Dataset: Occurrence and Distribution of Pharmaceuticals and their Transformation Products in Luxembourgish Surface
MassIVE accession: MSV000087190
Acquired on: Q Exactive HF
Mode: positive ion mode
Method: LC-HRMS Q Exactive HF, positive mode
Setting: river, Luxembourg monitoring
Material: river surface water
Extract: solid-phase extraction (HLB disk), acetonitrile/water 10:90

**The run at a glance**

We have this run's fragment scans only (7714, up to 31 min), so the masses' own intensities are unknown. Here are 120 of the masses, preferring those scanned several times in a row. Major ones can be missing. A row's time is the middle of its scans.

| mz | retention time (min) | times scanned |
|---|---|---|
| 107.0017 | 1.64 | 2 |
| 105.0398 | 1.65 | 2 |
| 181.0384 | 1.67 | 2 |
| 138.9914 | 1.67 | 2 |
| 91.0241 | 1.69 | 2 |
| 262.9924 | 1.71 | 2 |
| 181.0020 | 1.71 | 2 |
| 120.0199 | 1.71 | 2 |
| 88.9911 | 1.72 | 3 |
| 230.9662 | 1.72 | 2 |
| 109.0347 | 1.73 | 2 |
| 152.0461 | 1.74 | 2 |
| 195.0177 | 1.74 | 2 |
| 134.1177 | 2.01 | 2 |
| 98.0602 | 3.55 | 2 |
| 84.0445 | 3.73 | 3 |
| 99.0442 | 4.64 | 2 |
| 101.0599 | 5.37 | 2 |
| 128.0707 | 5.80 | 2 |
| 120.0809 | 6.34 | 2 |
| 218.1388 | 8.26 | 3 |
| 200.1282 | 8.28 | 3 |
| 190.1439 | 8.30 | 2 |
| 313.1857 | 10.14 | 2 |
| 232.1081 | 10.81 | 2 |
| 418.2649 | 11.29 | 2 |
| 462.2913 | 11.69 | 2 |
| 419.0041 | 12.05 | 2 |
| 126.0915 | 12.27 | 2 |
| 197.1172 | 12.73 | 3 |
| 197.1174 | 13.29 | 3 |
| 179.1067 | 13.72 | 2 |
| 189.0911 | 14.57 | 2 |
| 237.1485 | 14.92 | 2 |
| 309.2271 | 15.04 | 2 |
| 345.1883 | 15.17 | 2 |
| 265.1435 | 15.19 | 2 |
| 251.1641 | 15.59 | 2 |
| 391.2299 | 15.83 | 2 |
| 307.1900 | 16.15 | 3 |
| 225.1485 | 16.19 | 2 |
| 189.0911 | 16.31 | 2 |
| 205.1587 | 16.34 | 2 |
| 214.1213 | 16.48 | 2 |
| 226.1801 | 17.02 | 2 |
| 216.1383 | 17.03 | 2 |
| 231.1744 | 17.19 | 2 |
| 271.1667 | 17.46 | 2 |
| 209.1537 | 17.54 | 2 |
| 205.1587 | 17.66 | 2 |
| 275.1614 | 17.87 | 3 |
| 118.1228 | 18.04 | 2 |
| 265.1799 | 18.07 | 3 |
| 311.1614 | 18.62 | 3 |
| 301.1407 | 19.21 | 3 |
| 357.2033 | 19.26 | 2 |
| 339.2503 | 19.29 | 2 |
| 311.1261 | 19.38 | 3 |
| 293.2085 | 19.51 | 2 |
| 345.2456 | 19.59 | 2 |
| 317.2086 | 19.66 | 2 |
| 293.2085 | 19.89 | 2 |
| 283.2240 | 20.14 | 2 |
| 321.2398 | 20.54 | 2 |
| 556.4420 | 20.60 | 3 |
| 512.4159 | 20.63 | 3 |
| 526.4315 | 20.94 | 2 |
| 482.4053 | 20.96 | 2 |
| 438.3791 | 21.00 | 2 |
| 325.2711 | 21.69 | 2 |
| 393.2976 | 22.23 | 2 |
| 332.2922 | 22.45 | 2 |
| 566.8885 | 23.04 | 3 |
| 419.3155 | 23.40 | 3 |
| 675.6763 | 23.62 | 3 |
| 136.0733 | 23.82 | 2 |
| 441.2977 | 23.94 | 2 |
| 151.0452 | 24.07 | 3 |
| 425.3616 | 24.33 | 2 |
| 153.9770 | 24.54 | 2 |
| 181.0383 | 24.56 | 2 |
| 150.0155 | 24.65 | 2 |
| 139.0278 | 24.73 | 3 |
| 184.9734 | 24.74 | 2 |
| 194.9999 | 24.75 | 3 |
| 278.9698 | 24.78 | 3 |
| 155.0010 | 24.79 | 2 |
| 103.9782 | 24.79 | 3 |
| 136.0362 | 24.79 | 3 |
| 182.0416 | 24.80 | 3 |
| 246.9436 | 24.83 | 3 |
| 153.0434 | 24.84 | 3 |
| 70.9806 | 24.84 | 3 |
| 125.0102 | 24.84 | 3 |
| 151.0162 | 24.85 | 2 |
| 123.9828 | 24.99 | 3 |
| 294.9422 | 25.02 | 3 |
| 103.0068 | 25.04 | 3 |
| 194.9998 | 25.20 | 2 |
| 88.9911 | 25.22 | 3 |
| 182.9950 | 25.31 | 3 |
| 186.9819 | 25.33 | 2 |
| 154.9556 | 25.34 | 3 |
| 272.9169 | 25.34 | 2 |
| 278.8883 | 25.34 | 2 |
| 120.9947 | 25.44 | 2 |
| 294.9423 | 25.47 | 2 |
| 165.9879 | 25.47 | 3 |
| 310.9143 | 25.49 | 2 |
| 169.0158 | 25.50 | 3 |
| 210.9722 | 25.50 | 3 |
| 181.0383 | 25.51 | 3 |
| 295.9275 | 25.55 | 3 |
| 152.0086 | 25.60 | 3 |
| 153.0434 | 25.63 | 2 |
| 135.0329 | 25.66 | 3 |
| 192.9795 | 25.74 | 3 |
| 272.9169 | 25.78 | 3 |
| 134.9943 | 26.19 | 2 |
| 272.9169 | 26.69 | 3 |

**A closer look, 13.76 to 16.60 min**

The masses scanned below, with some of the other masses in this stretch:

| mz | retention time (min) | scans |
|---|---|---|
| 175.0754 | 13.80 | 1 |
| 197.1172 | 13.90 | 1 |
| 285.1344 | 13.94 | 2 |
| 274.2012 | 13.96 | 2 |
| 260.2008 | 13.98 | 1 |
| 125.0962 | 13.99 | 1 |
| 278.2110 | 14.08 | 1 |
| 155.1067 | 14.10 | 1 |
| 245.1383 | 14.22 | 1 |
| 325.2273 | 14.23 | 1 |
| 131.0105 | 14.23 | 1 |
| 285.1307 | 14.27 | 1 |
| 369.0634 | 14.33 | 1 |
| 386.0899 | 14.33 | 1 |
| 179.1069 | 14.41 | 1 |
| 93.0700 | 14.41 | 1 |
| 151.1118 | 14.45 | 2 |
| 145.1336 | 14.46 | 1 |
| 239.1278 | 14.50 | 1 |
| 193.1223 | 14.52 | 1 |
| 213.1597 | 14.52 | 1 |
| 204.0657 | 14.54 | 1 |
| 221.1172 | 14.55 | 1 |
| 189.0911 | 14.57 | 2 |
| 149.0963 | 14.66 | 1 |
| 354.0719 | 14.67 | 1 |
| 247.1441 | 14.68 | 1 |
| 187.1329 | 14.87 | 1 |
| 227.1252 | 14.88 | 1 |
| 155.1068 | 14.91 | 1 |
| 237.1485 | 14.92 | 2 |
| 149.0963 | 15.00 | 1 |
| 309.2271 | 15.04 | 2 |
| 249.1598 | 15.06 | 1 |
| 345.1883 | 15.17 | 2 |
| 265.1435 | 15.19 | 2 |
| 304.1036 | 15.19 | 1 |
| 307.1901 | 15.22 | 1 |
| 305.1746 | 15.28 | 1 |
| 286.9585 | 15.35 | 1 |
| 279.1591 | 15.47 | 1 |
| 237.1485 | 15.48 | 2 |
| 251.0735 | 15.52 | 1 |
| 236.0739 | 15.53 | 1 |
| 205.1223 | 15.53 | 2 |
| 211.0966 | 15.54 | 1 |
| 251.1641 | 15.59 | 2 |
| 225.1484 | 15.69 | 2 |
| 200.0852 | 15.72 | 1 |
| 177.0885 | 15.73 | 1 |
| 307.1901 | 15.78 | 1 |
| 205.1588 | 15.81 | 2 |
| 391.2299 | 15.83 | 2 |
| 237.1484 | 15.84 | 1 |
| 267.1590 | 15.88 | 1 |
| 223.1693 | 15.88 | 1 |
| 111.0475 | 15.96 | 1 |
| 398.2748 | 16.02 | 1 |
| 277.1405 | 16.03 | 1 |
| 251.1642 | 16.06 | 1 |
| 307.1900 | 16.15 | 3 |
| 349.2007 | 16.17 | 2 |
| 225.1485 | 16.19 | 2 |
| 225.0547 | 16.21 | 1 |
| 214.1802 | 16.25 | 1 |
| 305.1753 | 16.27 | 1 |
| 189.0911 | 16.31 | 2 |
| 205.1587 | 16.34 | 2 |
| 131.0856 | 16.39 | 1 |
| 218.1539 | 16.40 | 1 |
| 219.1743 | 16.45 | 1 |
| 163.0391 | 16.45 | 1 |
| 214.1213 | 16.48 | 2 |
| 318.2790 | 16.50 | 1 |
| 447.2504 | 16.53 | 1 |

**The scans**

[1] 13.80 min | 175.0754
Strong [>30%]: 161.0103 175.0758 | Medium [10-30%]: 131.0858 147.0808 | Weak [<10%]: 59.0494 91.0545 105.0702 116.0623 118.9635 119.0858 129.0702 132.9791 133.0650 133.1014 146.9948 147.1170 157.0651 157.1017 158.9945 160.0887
The ion is C11H11O2+. (p = 1.00).
Peaks: m/z 59.0494 C3H7O+; m/z 91.0545 C7H7+; m/z 105.0702 C8H9+; m/z 119.0858 C9H11+; m/z 129.0702 C10H9+; m/z 131.0858 C10H11+; m/z 133.0650 C9H9O+; m/z 147.0808 C10H11O+; m/z 157.0651 C11H9O+; m/z 175.0758 precursor

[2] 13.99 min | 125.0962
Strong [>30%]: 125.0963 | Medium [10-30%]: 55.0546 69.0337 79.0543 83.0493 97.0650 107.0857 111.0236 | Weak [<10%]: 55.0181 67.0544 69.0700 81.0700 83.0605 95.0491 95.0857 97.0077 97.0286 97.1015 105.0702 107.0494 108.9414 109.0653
The ion is C8H13O+. (p = 1.00).
Peaks: m/z 55.0181 C3H3O+; m/z 55.0546 C4H7+; m/z 67.0544 C5H7+; m/z 69.0337 C4H5O+; m/z 69.0700 C5H9+; m/z 79.0543 C6H7+; m/z 81.0700 C6H9+; m/z 83.0493 C5H7O+; m/z 95.0491 C6H7O+; m/z 95.0857 C7H11+; m/z 97.0650 C6H9O+; m/z 97.1015 C7H13+; m/z 107.0857 C8H11+; m/z 109.0653 C7H9O+; m/z 125.0963 precursor

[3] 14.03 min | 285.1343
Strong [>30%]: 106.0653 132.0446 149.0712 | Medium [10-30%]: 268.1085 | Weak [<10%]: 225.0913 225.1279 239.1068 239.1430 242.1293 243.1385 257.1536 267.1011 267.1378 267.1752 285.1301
Ion formula probably C15H17N4O2+. (p = 0.68).
Possible structures for C15H16N4O2 [M+H]+ (probability): NC(=O)Nc1ccc(Cc2ccc(NC(N)=O)cc2)cc1 0.34; none of these 0.66
Peaks: m/z 106.0653 C7H8N+; m/z 132.0446 C8H6NO+; m/z 149.0712 C8H9N2O+; m/z 242.1293 C14H16N3O+; m/z 268.1085 C15H14N3O2+

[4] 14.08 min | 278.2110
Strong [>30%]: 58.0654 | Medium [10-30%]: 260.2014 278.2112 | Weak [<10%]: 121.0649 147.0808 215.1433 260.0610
Venlafaxine, C17H27NO2, [M+H]+, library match (level 2). SMILES COc1ccc(C(CN(C)C)C2(O)CCCCC2)cc1 The spectrum does not separate it from Zenidolol (Cc1ccc(OCC(O)C(C)NC(C)C)c2c1CCC2).
Peaks: m/z 58.0654 C3H8N+; m/z 121.0649 C8H9O+; m/z 147.0808 C10H11O+; m/z 215.1433 C15H19O+; m/z 260.2014 C17H26NO+; m/z 278.2112 precursor

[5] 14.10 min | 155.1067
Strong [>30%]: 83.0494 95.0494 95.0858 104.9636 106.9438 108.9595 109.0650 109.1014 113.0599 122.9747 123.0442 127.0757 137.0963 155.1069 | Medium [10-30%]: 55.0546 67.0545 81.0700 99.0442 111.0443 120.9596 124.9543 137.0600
Ion C9H15O2+, likely [M+H]+ of C9H14O2; structure open. (p = 0.94).
Peaks: m/z 55.0546 C4H7+; m/z 67.0545 C5H7+; m/z 81.0700 C6H9+; m/z 83.0494 C5H7O+; m/z 95.0494 C6H7O+; m/z 95.0858 C7H11+; m/z 99.0442 C5H7O2+; m/z 109.0650 C7H9O+; m/z 109.1014 C8H13+; m/z 111.0443 C6H7O2+; m/z 113.0599 C6H9O2+; m/z 127.0757 C7H11O2+; m/z 137.0963 C9H13O+; m/z 155.1069 precursor

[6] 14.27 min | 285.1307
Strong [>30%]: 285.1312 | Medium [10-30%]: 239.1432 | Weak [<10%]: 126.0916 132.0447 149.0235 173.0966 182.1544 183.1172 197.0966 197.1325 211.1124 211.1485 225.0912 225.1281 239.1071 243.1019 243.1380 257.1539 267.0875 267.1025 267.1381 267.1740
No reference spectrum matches. Formula: undetermined. By mass alone: 126.0916 C7H12NO+.

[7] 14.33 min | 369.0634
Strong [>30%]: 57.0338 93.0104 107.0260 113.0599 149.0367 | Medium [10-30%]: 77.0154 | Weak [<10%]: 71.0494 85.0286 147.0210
Tentatively OC(CCl)COCC(COCC(O)CCl)OCC(O)CCl or a related isomer (C12H23Cl3O6, [M+H]+). (p = 0.50).
Possible structures for C12H23Cl3O6 [M+H]+ (probability): OC(CCl)COCC(COCC(O)CCl)OCC(O)CCl 0.34; none of these 0.66
Peaks: m/z 57.0338 C3H5O+; m/z 71.0494 C4H7O+; m/z 77.0154 C3H6Cl+; m/z 85.0286 C4H5O2+; m/z 93.0104 C3H6ClO+; m/z 107.0260 C4H8ClO+; m/z 113.0599 C6H9O2+; m/z 147.0210 C6H8ClO2+; m/z 149.0367 C6H10ClO2+

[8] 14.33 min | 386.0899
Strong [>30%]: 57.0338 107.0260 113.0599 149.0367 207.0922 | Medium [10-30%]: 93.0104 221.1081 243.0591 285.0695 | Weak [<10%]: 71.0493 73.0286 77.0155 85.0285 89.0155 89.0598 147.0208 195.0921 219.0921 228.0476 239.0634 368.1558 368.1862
Elutes with scan 7, and together they fit one molecule, C12H23Cl3O6, as [M+H]+ there and [M+NH4]+ here. So this ion is probably C12H27Cl3NO6+.
Peaks: m/z 57.0338 C3H5O+; m/z 71.0493 C4H7O+; m/z 73.0286 C3H5O2+; m/z 77.0155 C3H6Cl+; m/z 85.0285 C4H5O2+; m/z 89.0155 C4H6Cl+; m/z 89.0598 C4H9O2+; m/z 93.0104 C3H6ClO+; m/z 107.0260 C4H8ClO+; m/z 113.0599 C6H9O2+; m/z 147.0208 C6H8ClO2+; m/z 149.0367 C6H10ClO2+

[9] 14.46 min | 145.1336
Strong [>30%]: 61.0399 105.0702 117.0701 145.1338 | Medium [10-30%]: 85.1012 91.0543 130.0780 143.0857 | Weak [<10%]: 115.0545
Ion C7H17N2O+, likely [M+H]+ of C7H16N2O; structure open.

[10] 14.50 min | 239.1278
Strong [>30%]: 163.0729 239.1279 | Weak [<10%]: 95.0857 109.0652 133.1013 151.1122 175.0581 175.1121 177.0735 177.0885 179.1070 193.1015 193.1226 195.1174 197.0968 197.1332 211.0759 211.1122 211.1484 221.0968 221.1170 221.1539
The ion is C13H19O4+.

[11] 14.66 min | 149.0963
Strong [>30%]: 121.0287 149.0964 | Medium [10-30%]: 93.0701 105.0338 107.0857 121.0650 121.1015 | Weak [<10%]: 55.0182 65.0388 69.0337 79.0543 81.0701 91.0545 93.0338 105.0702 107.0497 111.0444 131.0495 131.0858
The ion is C10H13O+. (p = 1.00).
Peaks: m/z 55.0182 C3H3O+; m/z 65.0388 C5H5+; m/z 69.0337 C4H5O+; m/z 79.0543 C6H7+; m/z 81.0701 C6H9+; m/z 91.0545 C7H7+; m/z 93.0338 C6H5O+; m/z 93.0701 C7H9+; m/z 105.0338 C7H5O+; m/z 105.0702 C8H9+; m/z 107.0497 C7H7O+; m/z 107.0857 C8H11+; m/z 121.0650 C8H9O+; m/z 121.1015 C9H13+; m/z 131.0858 C10H11+; m/z 149.0964 precursor

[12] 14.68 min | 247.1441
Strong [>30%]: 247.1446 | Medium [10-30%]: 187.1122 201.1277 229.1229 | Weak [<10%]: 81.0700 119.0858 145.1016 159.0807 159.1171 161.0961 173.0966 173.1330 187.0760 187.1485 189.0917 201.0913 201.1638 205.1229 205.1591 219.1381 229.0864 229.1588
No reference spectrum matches. Formula: undetermined. By mass alone: 173.1330 C13H17+, 159.1171 C12H15+, 145.1016 C11H13+, 119.0858 C9H11+, 81.0700 C6H9+.

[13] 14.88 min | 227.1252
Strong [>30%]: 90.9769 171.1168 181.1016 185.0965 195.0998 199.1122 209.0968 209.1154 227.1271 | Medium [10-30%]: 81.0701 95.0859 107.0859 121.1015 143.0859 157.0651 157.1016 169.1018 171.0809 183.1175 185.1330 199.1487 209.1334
Ion formula probably C10H20NaO4+. This spectrum alone may not be enough to confirm it.

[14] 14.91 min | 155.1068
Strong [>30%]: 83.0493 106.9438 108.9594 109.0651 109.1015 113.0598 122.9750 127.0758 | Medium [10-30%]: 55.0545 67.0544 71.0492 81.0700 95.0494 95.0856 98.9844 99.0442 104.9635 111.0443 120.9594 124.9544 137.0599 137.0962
Ion C9H15O2+, likely [M+H]+ of C9H14O2; structure open. (p = 0.93).
Peaks: m/z 55.0545 C4H7+; m/z 67.0544 C5H7+; m/z 71.0492 C4H7O+; m/z 81.0700 C6H9+; m/z 83.0493 C5H7O+; m/z 95.0494 C6H7O+; m/z 95.0856 C7H11+; m/z 99.0442 C5H7O2+; m/z 109.0651 C7H9O+; m/z 109.1015 C8H13+; m/z 111.0443 C6H7O2+; m/z 113.0598 C6H9O2+; m/z 127.0758 C7H11O2+; m/z 137.0962 C9H13O+

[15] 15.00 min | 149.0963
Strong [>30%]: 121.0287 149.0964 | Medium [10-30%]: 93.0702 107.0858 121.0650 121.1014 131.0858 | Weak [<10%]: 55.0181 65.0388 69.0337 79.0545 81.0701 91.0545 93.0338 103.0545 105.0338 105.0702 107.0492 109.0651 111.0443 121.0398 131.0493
The ion is C10H13O+. (p = 1.00).
Peaks: m/z 55.0181 C3H3O+; m/z 65.0388 C5H5+; m/z 69.0337 C4H5O+; m/z 79.0545 C6H7+; m/z 81.0701 C6H9+; m/z 91.0545 C7H7+; m/z 93.0338 C6H5O+; m/z 93.0702 C7H9+; m/z 103.0545 C8H7+; m/z 105.0338 C7H5O+; m/z 105.0702 C8H9+; m/z 107.0492 C7H7O+; m/z 107.0858 C8H11+; m/z 109.0651 C7H9O+; m/z 121.0650 C8H9O+; m/z 121.1014 C9H13+; m/z 131.0858 C10H11+; m/z 149.0964 precursor

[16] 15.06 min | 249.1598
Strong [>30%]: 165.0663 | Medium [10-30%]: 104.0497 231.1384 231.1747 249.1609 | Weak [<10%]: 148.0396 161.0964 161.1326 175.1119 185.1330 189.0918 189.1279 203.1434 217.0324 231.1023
Ion formula probably C14H21N2O2+. (p = 0.59).
Peaks: m/z 104.0497 C7H6N+; m/z 148.0396 C8H6NO2+; m/z 161.0964 C11H13O+; m/z 161.1326 C12H17+; m/z 165.0663 C8H9N2O2+; m/z 175.1119 C12H15O+; m/z 189.0918 C12H13O2+; m/z 189.1279 C13H17O+; m/z 249.1609 precursor

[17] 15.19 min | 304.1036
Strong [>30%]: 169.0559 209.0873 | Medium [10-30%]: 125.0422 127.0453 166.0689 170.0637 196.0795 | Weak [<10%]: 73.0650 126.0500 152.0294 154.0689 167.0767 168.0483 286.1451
Ion formula probably C13H22NO3S2+. (p = 0.61).
Possible structures for C13H21NO3S2 [M+H]+ (probability): COCC(C)N(C(=O)CS(C)=O)c1c(C)csc1C (in silico) 0.13; none of these 0.87
Peaks: m/z 73.0650 C4H9O+; m/z 125.0422 C7H9S+; m/z 154.0689 C8H12NS+; m/z 166.0689 C9H12NS+; m/z 168.0483 C8H10NOS+; m/z 169.0559 C8H11NOS+•; m/z 170.0637 C8H12NOS+; m/z 196.0795 C10H14NOS+; m/z 209.0873 C11H15NOS+•

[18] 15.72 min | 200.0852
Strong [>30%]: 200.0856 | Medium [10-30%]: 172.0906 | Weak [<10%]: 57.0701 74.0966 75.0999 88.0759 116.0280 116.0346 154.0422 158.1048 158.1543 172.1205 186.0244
Tentatively Metribuzin-desamino, CSc1nnc(C(C)(C)C)c(=O)[nH]1 (C8H13N3OS, [M+H]+). (p = 0.69).
Possible structures for C8H13N3OS [M+H]+ (probability): Metribuzin-desamino, CSc1nnc(C(C)(C)C)c(=O)[nH]1 0.69; 6-pentyl-3-sulfanylidene-2H-1,2,4-triazin-5-one, CCCCCc1n[nH]c(=S)[nH]c1=O 0.10; none of these 0.21
Peaks: m/z 57.0701 C4H9+; m/z 74.0966 C4H12N+; m/z 88.0759 C4H10NO+; m/z 116.0280 C3H6N3S+; m/z 172.0906 C7H14N3S+; m/z 200.0856 precursor

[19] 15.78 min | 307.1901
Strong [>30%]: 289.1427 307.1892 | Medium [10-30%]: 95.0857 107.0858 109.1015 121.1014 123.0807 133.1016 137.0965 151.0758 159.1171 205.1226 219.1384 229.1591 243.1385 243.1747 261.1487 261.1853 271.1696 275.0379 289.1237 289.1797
The ion is C18H27O4+. (p = 0.99).
Peaks: m/z 95.0857 C7H11+; m/z 107.0858 C8H11+; m/z 109.1015 C8H13+; m/z 121.1014 C9H13+; m/z 123.0807 C8H11O+; m/z 133.1016 C10H13+; m/z 137.0965 C9H13O+; m/z 151.0758 C9H11O2+; m/z 159.1171 C12H15+; m/z 205.1226 C13H17O2+; m/z 219.1384 C14H19O2+; m/z 229.1591 C16H21O+; m/z 243.1385 C16H19O2+; m/z 243.1747 C17H23O+; m/z 261.1487 C16H21O3+; m/z 261.1853 C17H25O2+; m/z 271.1696 C18H23O2+; m/z 289.1797 C18H25O3+; m/z 307.1892 precursor

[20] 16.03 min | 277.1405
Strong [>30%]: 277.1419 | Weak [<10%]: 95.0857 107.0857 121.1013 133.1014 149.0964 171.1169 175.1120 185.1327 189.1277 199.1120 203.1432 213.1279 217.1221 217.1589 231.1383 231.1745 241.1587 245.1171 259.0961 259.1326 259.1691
The ion is C14H22NaO4+. Another ion of the same compound would help confirm this. (p = 0.90).
Peaks: m/z 95.0857 C7H11+; m/z 107.0857 C8H11+; m/z 121.1013 C9H13+; m/z 133.1014 C10H13+; m/z 149.0964 C10H13O+; m/z 171.1169 C13H15+; m/z 175.1120 C12H15O+; m/z 185.1327 C14H17+; m/z 189.1277 C13H17O+; m/z 199.1120 C14H15O+; m/z 203.1432 C14H19O+; m/z 217.1221 C14H17O2+; m/z 277.1419 precursor

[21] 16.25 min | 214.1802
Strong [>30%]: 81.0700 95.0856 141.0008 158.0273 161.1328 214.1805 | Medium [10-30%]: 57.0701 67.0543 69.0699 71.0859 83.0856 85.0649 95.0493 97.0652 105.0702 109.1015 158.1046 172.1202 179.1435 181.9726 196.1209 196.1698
The ion is C12H24NO2+. (p = 1.00).
Peaks: m/z 57.0701 C4H9+; m/z 67.0543 C5H7+; m/z 69.0699 C5H9+; m/z 71.0859 C5H11+; m/z 81.0700 C6H9+; m/z 83.0856 C6H11+; m/z 85.0649 C5H9O+; m/z 95.0493 C6H7O+; m/z 95.0856 C7H11+; m/z 97.0652 C6H9O+; m/z 105.0702 C8H9+; m/z 109.1015 C8H13+; m/z 161.1328 C12H17+; m/z 179.1435 C12H19O+; m/z 196.1698 C12H22NO+; m/z 214.1805 precursor

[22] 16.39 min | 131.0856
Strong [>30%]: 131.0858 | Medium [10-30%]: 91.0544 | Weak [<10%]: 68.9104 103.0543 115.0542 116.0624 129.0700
The ion is C10H11+. (p = 1.00).
Peaks: m/z 91.0544 C7H7+; m/z 103.0543 C8H7+; m/z 115.0542 C9H7+; m/z 116.0624 C9H8+•; m/z 131.0858 precursor

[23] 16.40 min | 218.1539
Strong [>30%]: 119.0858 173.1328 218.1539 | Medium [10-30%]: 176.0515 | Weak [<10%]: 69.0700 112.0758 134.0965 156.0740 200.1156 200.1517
The ion is C14H20NO+. (p = 0.99).
Peaks: m/z 69.0700 C5H9+; m/z 112.0758 C6H10NO+; m/z 119.0858 C9H11+; m/z 134.0965 C9H12N+; m/z 173.1328 C13H17+; m/z 218.1539 precursor

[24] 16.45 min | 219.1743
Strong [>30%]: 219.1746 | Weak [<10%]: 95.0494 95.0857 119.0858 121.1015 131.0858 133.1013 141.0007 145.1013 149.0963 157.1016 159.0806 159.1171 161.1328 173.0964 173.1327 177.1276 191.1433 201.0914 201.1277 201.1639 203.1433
The ion is C15H23O+. (p = 0.97).
Peaks: m/z 95.0494 C6H7O+; m/z 95.0857 C7H11+; m/z 119.0858 C9H11+; m/z 121.1015 C9H13+; m/z 131.0858 C10H11+; m/z 133.1013 C10H13+; m/z 145.1013 C11H13+; m/z 149.0963 C10H13O+; m/z 157.1016 C12H13+; m/z 159.1171 C12H15+; m/z 161.1328 C12H17+; m/z 173.1327 C13H17+; m/z 177.1276 C12H17O+; m/z 191.1433 C13H19O+; m/z 201.1639 C15H21+; m/z 203.1433 C14H19O+; m/z 219.1746 precursor

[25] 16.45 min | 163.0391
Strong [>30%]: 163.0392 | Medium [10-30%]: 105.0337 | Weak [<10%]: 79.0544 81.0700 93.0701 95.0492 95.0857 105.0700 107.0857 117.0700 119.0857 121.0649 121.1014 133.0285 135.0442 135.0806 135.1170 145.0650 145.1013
The ion is C9H7O3+. (p = 0.99).
Peaks: m/z 79.0544 C6H7+; m/z 105.0337 C7H5O+; m/z 133.0285 C8H5O2+; m/z 135.0442 C8H7O2+; m/z 163.0392 precursor

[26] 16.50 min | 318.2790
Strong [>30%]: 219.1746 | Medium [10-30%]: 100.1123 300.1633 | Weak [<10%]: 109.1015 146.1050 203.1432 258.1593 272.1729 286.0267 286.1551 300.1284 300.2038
The ion is C21H36NO+. (p = 0.99).
Peaks: m/z 100.1123 C6H14N+; m/z 109.1015 C8H13+; m/z 203.1432 C14H19O+; m/z 219.1746 C15H23O+

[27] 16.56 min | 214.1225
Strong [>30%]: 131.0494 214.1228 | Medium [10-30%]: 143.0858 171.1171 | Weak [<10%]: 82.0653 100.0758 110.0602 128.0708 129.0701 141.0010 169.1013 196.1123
The ion is C14H16NO+. (p = 1.00).
Peaks: m/z 82.0653 C5H8N+; m/z 100.0758 C5H10NO+; m/z 110.0602 C6H8NO+; m/z 129.0701 C10H9+; m/z 131.0494 C9H7O+; m/z 143.0858 C11H11+; m/z 169.1013 C13H13+; m/z 171.1171 C13H15+; m/z 196.1123 C14H14N+; m/z 214.1228 precursor

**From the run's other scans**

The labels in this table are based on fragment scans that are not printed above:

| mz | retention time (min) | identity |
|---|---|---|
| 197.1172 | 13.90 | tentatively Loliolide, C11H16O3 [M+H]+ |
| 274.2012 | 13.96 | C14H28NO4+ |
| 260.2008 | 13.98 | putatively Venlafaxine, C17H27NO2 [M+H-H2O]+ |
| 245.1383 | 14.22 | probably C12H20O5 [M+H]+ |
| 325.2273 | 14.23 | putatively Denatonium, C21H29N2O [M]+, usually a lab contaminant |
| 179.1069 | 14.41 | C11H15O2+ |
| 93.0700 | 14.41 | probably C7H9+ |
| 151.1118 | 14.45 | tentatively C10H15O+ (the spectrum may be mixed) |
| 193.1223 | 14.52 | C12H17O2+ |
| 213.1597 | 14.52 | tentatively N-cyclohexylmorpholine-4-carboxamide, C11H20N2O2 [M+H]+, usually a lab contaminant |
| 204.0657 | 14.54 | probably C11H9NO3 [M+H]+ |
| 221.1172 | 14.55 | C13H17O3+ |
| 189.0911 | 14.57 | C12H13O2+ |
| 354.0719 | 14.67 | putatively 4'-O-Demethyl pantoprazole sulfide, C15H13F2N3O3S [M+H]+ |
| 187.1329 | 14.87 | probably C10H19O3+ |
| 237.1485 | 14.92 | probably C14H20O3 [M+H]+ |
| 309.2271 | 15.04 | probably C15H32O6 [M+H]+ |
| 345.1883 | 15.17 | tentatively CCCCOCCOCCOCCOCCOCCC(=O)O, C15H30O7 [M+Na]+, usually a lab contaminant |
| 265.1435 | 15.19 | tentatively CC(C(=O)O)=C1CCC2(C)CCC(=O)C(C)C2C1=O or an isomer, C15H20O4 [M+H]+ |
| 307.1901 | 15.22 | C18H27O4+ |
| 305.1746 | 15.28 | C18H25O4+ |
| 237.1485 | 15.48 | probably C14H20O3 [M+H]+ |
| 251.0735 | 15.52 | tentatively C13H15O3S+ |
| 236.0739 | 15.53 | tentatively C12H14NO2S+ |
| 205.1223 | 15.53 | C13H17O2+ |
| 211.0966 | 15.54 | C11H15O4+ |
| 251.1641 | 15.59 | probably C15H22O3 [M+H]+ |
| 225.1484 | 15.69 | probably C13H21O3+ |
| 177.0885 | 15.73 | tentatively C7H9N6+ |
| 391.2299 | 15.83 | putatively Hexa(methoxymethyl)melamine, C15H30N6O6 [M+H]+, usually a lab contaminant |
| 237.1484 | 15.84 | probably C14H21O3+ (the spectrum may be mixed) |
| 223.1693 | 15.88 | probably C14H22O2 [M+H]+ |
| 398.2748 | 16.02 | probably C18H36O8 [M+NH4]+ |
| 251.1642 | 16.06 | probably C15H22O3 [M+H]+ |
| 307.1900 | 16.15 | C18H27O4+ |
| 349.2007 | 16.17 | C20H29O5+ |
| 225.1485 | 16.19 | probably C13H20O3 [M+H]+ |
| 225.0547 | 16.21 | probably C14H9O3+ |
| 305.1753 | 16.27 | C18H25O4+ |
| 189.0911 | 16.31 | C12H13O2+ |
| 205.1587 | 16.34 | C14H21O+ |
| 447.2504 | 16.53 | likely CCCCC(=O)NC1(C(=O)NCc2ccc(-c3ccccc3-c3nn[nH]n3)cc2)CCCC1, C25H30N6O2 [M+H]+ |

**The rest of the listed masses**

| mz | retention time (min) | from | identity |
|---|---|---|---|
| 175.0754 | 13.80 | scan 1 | C11H11O2+ |
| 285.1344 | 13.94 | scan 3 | tentatively C15H17N4O2+ |
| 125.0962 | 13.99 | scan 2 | C8H13O+ |
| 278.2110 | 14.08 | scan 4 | putatively Venlafaxine or an isomer, C17H27NO2 [M+H]+ |
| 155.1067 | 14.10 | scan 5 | probably C9H14O2 [M+H]+ |
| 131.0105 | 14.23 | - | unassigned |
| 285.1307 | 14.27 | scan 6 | unassigned |
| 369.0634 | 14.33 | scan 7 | tentatively OC(CCl)COCC(COCC(O)CCl)OCC(O)CCl or an isomer, C12H23Cl3O6 [M+H]+ |
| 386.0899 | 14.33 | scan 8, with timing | probably [M+NH4]+ of the molecule that gives 369.0634 (tentatively OC(CCl)COCC(COCC(O)CCl)OCC(O)CCl or an isomer) |
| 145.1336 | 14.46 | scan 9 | probably C7H16N2O [M+H]+ |
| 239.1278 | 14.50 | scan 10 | probably C13H19O4+ |
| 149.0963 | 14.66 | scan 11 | C10H13O+ |
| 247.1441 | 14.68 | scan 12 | unassigned |
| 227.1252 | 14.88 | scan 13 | tentatively C10H20NaO4+ |
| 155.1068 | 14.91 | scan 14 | probably C9H14O2 [M+H]+ |
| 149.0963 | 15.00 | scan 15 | C10H13O+ |
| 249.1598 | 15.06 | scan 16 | tentatively C14H21N2O2+ |
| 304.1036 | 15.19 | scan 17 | tentatively C13H22NO3S2+ |
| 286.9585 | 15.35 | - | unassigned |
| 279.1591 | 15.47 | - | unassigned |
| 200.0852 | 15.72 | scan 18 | tentatively Metribuzin-desamino, C8H13N3OS [M+H]+ |
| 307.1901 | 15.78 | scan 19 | C18H27O4+ |
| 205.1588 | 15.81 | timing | probably [M+H-H2O]+ of the molecule that gives 223.1693 (C14H22O2) |
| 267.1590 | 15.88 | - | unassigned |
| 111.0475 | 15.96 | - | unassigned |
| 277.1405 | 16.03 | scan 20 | probably C14H22NaO4+ |
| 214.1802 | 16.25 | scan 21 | C12H24NO2+ |
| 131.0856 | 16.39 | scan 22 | C10H11+ |
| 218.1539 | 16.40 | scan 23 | C14H20NO+ |
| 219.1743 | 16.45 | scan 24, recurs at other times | C15H23O+ (perhaps background, or a peak's tail) |
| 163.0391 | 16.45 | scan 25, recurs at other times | C9H7O3+ (perhaps background, or a peak's tail) |
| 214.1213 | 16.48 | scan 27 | C14H16NO+ |
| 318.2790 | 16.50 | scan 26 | C21H36NO+ |

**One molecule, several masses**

- At 14.33 min, 2 masses probably come from one molecule, tentatively OC(CCl)COCC(COCC(O)CCl)OCC(O)CCl or an isomer (C12H23Cl3O6): 369.0634 [M+H]+ and 386.0899 [M+NH4]+.
- At 15.88 min, 2 masses probably come from one molecule, C14H22O2: 223.1693 [M+H]+ and 205.1588 [M+H-H2O]+.